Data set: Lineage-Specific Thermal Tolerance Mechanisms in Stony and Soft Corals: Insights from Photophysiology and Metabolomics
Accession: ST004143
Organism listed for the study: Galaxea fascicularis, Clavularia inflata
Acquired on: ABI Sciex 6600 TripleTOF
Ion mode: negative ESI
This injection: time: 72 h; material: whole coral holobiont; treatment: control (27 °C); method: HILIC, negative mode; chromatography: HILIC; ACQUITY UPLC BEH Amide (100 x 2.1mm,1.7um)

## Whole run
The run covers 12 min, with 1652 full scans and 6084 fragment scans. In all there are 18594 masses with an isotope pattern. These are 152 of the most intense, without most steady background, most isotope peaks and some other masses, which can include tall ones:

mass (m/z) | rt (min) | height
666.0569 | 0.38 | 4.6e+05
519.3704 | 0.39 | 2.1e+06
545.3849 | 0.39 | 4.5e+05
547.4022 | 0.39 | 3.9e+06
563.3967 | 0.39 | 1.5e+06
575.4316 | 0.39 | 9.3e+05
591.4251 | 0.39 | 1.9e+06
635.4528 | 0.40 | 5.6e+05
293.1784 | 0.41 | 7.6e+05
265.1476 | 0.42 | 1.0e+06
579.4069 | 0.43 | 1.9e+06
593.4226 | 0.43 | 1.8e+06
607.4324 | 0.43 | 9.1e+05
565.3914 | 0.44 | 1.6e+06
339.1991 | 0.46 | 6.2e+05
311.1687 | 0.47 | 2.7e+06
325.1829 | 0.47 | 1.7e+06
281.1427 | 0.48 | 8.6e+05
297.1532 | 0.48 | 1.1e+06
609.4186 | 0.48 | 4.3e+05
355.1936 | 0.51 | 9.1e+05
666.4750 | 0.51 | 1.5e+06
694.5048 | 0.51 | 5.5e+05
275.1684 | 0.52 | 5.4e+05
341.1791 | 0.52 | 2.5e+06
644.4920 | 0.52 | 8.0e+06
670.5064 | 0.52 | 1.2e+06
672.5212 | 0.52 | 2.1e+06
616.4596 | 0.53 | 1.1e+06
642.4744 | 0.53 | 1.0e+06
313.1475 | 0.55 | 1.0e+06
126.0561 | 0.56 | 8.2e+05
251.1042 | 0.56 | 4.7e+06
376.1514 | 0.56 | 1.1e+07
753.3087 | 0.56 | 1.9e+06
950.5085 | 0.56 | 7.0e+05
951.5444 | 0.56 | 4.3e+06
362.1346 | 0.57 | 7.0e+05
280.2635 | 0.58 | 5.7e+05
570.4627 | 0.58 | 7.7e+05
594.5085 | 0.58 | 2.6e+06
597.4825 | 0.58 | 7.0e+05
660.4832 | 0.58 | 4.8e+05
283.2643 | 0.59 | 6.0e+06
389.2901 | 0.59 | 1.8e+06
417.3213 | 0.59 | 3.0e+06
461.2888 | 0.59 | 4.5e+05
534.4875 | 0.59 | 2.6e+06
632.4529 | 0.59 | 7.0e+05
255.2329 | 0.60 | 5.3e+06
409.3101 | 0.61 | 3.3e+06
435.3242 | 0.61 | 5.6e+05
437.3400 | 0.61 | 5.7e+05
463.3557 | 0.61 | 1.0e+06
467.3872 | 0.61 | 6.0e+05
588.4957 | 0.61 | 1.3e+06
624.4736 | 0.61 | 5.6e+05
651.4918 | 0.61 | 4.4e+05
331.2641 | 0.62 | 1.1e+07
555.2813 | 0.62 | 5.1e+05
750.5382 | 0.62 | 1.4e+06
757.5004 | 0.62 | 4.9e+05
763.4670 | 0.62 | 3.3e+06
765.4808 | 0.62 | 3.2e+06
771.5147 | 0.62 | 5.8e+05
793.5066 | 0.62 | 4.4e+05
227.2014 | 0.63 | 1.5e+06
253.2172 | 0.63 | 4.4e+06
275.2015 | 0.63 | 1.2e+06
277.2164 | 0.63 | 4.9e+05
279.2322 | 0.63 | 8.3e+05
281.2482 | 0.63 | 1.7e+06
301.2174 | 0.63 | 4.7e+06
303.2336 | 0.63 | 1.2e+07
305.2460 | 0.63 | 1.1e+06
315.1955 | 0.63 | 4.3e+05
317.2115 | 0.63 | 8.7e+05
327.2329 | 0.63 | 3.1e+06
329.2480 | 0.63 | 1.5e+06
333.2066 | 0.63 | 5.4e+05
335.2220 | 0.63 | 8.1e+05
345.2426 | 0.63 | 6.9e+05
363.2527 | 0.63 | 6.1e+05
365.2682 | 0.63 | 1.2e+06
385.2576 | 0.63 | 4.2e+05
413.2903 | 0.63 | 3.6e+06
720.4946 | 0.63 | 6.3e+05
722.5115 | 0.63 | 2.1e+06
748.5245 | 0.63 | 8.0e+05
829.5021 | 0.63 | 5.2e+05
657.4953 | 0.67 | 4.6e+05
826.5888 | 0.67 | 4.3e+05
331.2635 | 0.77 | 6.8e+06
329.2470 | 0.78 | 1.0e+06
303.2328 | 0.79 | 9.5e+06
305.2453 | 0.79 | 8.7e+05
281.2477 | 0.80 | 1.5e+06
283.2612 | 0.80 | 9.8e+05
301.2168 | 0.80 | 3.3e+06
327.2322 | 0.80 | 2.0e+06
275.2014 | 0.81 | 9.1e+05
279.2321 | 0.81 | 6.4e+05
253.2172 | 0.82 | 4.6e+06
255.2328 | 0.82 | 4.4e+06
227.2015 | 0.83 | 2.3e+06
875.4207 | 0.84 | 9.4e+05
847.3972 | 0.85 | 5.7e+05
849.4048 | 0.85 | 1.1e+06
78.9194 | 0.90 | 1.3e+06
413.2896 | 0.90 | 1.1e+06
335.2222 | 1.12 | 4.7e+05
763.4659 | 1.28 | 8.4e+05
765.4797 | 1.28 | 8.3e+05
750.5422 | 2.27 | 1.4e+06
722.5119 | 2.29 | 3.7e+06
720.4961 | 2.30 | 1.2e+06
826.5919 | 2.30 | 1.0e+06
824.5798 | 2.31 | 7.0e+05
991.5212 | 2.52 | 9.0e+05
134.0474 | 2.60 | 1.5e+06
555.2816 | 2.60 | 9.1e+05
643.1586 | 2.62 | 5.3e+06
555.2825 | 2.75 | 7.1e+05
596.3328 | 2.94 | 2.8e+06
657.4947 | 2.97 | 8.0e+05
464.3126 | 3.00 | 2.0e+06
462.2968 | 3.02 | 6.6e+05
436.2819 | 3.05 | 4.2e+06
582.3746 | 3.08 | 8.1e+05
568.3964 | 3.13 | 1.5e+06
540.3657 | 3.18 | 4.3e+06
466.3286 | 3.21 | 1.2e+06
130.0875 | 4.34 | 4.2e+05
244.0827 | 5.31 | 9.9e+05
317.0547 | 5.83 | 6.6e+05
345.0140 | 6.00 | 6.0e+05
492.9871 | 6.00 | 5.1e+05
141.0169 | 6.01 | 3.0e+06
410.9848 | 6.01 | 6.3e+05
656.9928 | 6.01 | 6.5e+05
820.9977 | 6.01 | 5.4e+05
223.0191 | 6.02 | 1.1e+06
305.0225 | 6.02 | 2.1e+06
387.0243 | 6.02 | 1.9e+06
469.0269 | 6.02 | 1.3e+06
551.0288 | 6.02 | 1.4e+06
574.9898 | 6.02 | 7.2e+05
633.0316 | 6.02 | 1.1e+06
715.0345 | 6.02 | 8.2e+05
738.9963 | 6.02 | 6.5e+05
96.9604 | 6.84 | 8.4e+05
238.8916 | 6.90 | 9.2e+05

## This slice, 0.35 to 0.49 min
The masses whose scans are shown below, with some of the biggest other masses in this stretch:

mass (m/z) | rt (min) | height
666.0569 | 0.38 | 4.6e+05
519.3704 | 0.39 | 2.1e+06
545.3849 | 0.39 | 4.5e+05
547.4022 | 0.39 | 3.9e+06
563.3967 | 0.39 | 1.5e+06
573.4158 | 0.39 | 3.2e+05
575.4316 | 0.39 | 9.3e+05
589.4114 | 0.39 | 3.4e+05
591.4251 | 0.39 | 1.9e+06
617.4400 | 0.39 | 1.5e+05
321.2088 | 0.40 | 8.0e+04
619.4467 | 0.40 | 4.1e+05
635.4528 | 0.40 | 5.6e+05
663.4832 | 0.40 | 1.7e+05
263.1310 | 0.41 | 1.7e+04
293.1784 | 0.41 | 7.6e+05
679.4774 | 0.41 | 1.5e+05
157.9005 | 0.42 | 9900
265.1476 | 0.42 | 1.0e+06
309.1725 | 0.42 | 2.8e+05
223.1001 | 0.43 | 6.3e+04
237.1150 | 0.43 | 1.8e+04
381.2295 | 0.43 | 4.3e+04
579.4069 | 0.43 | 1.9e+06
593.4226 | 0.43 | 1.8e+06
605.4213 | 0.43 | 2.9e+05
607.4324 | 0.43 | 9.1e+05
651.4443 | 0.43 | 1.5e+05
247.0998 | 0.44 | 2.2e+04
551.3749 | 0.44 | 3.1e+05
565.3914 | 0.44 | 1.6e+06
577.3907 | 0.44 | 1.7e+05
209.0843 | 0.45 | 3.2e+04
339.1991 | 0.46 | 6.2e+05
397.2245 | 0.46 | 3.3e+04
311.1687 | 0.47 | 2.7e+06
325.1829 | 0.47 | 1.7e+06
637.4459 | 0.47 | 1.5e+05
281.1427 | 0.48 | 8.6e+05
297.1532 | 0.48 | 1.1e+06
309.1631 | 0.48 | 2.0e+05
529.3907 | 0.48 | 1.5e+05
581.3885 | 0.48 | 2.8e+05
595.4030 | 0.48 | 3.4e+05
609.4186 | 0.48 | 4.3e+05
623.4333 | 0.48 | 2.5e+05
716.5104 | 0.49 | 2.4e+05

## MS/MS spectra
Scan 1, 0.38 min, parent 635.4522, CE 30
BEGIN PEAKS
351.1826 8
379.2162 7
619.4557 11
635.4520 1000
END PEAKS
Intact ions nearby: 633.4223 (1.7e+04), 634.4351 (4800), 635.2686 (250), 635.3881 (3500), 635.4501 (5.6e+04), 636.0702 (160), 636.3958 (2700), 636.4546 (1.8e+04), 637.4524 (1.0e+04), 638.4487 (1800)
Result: Tentative composition C37H63O8-. This scan alone may not settle the call.

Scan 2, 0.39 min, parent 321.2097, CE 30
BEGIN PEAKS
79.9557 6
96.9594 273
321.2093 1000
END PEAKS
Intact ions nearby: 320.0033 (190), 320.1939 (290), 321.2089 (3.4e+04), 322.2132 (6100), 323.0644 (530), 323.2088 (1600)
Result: Ion C16H33O4S-, likely [M-H]- of C16H34O4S; structure open. Confidence 0.98.
Chance of each structure for C16H34O4S [M-H]-:
- Hexadecyl sulfate, CCCCCCCCCCCCCCCCOS(=O)(=O)O (9%)
- 2-hexyldecyl hydrogen sulfate, CCCCCCCCC(CCCCCC)COS(=O)(=O)O (7%)
- something else (84%)

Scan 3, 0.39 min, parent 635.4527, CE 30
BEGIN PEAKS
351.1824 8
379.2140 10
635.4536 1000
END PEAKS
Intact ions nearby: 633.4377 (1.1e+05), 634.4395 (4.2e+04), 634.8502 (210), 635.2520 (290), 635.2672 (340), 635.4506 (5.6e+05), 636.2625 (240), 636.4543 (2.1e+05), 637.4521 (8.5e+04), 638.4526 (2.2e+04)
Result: Tentative composition C37H63O8-. This scan alone may not settle the call. Confidence 0.82.
Chance of each structure for C35H60O6 [M+CH3COO]-:
- Daucosterol, CCC(CCC(C)C1CCC2C3CC=C4CC(OC5OC(CO)C(O)C(O)C5O)CCC4(C)C3CCC12C)C(C)C (25%)
- something else (75%)

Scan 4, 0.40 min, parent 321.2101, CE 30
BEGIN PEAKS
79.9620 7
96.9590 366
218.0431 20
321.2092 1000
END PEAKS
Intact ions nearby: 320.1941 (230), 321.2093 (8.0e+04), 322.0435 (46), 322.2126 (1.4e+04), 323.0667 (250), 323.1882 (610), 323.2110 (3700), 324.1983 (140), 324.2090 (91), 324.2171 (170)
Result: Ion C16H33O4S-, likely [M-H]- of C16H34O4S; structure open. Confidence 0.89.
Chance of each structure for C16H34O4S [M-H]-:
- Hexadecyl sulfate, CCCCCCCCCCCCCCCCOS(=O)(=O)O (29%)
- 2-hexyldecyl hydrogen sulfate, CCCCCCCCC(CCCCCC)COS(=O)(=O)O (7%)
- hexadecan-8-yl hydrogen sulfate, CCCCCCCCC(CCCCCCC)OS(=O)(=O)O (7%)
- hexadecan-7-yl hydrogen sulfate, CCCCCCCCCC(CCCCCC)OS(=O)(=O)O (6%)
- 7-methylpentadecyl hydrogen sulfate, CCCCCCCCC(C)CCCCCCOS(=O)(=O)O (4%)
- something else (47%)

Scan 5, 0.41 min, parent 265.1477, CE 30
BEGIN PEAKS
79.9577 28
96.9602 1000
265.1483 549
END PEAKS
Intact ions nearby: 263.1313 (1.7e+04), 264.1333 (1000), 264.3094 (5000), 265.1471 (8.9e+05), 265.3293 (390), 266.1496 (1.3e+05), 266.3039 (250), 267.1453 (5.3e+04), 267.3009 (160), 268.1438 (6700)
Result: [M-H]- of C12H26O4S; probably Dodecyl sulfate, CCCCCCCCCCCCOS(=O)(=O)O or a near isomer. Confidence 0.81.

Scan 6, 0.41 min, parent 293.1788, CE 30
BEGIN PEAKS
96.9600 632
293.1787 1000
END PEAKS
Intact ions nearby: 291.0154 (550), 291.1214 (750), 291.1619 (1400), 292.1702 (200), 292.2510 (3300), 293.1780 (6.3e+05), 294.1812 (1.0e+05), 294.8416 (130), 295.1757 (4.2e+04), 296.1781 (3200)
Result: Ion C14H29O4S-, likely [M-H]- of C14H30O4S; structure open. Confidence 0.98. Likely class: Organic sulfuric acids and derivatives.

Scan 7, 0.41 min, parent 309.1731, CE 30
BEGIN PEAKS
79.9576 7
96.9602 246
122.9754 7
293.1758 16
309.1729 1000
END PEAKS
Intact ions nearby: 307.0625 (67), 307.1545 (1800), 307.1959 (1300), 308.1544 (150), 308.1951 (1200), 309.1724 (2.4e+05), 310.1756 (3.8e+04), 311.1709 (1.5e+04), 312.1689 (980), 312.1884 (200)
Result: [M-H]- of C14H30O5S; probably C12-ae1s (tentative), CCCCCCCCCCCCOCCOS(=O)(=O)O or a near isomer. Confidence 0.81.

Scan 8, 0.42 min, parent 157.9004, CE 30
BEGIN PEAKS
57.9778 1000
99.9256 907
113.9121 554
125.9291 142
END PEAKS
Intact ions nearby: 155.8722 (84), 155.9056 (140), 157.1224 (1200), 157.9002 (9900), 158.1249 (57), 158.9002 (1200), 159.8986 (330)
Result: Reads as inorganic or metal-containing ion. Confidence 0.80.

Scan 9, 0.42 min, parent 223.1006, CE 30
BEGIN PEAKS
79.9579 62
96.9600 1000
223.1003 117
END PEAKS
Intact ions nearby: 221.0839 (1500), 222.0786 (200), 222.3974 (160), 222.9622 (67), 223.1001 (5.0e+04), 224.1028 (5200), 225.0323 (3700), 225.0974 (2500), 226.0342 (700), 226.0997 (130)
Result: Ion C9H19O4S-, likely [M-H]- of C9H20O4S; structure open. Confidence 0.99.
Chance of each structure for C9H20O4S [M-H]-:
- Monononyl sulfate, CCCCCCCCCOS(=O)(=O)O (11%)
- 7-methyloctyl hydrogen sulfate, CC(C)CCCCCCOS(=O)(=O)O (3%)
- 3-methyloctyl hydrogen sulfate, CCCCCC(C)CCOS(=O)(=O)O (3%)
- something else (83%)

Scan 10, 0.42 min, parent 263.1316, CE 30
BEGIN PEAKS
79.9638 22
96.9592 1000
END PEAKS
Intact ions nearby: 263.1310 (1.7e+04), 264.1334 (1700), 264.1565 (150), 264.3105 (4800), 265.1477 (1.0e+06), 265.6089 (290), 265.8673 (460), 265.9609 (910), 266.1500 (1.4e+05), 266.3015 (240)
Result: Composition C12H23O4S-; not identified further. This ion alone may not settle the call. Confidence 0.94.

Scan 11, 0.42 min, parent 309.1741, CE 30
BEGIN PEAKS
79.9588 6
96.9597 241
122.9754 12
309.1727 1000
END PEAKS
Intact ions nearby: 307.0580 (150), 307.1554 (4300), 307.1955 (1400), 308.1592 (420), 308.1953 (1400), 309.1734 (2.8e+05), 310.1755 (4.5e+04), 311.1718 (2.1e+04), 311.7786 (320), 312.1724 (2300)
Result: Assigned product ions: 122.9754 C2H3O4S-, 96.9597 HO4S-. [M-H]- of C14H30O5S; probably C12-ae1s (tentative), CCCCCCCCCCCCOCCOS(=O)(=O)O or a near isomer. Confidence 0.81.

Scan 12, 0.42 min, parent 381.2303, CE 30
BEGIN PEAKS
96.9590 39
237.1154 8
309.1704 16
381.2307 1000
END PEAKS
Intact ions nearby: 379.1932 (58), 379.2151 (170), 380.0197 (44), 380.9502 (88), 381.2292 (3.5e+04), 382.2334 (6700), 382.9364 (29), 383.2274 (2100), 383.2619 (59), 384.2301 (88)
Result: Fragment formulas: 237.1154 C10H21O4S-, 96.9590 HO4S-. Ion C18H37O6S-, likely [M-H]- of C18H38O6S; structure open. Confidence 0.71.

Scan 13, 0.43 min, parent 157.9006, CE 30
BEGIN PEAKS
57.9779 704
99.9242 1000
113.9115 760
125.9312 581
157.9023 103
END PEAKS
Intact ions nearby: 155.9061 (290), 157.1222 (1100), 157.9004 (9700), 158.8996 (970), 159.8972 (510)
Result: Reads as inorganic or metal-containing ion. Confidence 0.80.

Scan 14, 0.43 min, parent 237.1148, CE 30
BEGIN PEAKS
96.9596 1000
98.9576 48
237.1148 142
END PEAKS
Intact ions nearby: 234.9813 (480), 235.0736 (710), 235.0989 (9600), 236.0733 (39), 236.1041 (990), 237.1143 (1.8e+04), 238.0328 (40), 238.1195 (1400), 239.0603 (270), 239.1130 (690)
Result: Appears at about the same time as scan 12, which has this ion among its fragments, so it may be a piece formed before the scan. Going by this scan only: Ion C10H21O4S-, likely [M-H]- of C10H22O4S; structure open. Confidence 0.82. Likely class: Organic sulfuric acids and derivatives. This scan alone may not settle the call.
Chance of each structure for C10H22O4S [M-H]-:
- decyl hydrogen sulfate, CCCCCCCCCCOS(=O)(=O)O (14%)
- 3-ethyloctyl hydrogen sulfate, CCCCCC(CC)CCOS(=O)(=O)O (5%)
- decan-2-yl hydrogen sulfate, CCCCCCCCC(C)OS(=O)(=O)O (5%)
- something else (76%)

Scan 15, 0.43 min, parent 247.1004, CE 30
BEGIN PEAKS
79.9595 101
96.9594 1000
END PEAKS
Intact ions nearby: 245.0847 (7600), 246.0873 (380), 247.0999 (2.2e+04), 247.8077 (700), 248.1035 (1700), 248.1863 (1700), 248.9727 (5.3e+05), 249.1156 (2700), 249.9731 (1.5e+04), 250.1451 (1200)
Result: Tentative composition C11H19O4S-. Confidence 0.52.

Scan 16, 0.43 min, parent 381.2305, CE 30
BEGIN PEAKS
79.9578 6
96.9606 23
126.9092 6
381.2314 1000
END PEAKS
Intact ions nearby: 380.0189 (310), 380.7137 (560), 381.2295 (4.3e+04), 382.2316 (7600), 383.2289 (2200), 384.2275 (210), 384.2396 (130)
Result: Ion C18H37O6S-, likely [M+CH3COO]- of C16H34O4S; structure open. This ion alone may not settle the call. Confidence 0.84.

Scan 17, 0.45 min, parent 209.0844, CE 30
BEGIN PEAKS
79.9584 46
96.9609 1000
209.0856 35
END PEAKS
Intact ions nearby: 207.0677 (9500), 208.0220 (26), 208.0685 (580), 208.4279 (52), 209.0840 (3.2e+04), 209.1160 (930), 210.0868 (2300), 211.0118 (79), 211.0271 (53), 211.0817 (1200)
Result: Ion C8H17O4S-, likely [M-H]- of C8H18O4S; structure open. Confidence 0.99. Likely class: Organic sulfuric acids and derivatives.

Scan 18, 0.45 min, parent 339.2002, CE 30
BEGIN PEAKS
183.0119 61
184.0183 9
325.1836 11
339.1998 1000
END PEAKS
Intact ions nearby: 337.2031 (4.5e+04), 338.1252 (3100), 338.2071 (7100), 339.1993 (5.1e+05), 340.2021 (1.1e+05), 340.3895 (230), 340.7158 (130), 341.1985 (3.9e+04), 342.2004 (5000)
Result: Tentative composition C19H31O3S-. Confidence 0.56.
Chance of each structure for C19H32O3S [M-H]-:
- 4-tridecan-3-ylbenzenesulfonic acid, CCCCCCCCCCC(CC)c1ccc(S(=O)(=O)O)cc1 (15%)
- 4-(5-methyldodecan-3-yl)benzenesulfonic acid, CCCCCCCC(C)CC(CC)c1ccc(S(=O)(=O)O)cc1 (3%)
- something else (82%)

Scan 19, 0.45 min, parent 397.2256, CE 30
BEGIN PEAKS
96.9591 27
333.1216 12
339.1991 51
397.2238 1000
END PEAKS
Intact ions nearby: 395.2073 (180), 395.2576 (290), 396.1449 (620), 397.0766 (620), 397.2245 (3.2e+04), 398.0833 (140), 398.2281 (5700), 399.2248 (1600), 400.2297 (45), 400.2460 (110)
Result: Tentative composition C18H37O7S-.

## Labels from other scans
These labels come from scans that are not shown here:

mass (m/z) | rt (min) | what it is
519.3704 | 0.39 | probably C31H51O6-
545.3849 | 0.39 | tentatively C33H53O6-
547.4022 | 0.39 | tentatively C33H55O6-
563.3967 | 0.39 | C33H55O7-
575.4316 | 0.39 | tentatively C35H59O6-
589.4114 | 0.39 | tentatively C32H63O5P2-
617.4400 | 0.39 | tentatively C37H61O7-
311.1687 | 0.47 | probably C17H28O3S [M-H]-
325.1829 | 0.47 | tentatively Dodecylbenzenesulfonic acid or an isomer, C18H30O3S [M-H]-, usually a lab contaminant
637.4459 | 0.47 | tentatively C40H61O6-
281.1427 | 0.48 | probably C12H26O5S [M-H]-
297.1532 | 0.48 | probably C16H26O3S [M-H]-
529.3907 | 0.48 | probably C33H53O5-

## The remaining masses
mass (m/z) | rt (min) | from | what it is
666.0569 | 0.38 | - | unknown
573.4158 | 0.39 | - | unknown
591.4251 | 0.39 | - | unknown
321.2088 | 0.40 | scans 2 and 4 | probably C16H34O4S [M-H]-
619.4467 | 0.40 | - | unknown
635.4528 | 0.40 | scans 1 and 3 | tentatively C37H63O8-
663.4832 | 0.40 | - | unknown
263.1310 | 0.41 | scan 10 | probably C12H23O4S-
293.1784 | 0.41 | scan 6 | probably C14H30O4S [M-H]-
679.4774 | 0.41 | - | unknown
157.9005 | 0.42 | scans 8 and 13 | probably an inorganic or metal-containing ion
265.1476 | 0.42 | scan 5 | likely Dodecyl sulfate or an isomer, C12H26O4S [M-H]-, usually a lab contaminant
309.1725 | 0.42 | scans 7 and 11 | likely C12-ae1s (tentative) or an isomer, C14H30O5S [M-H]-, usually a lab contaminant
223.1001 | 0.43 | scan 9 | probably C9H20O4S [M-H]-
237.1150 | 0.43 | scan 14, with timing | C10H21O4S-, probably an in-source fragment of the molecule that gives 381.2295 (C18H38O6S)
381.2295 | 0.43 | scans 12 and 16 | probably C18H38O6S [M-H]-
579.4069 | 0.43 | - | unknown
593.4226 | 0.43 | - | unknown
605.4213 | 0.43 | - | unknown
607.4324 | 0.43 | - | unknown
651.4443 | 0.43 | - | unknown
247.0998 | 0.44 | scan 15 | tentatively C11H19O4S-
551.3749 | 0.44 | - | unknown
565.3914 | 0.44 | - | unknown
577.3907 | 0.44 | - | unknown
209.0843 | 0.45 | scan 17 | probably C8H18O4S [M-H]-
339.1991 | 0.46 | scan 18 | tentatively C19H31O3S-
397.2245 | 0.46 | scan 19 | tentatively C18H37O7S-
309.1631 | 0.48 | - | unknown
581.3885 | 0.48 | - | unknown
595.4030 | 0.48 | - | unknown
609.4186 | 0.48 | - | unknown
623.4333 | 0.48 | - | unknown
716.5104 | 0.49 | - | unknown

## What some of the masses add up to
- At 0.43 min, 2 masses probably come from one molecule, C18H38O6S: 381.2295 [M-H]- and 237.1150 fragment.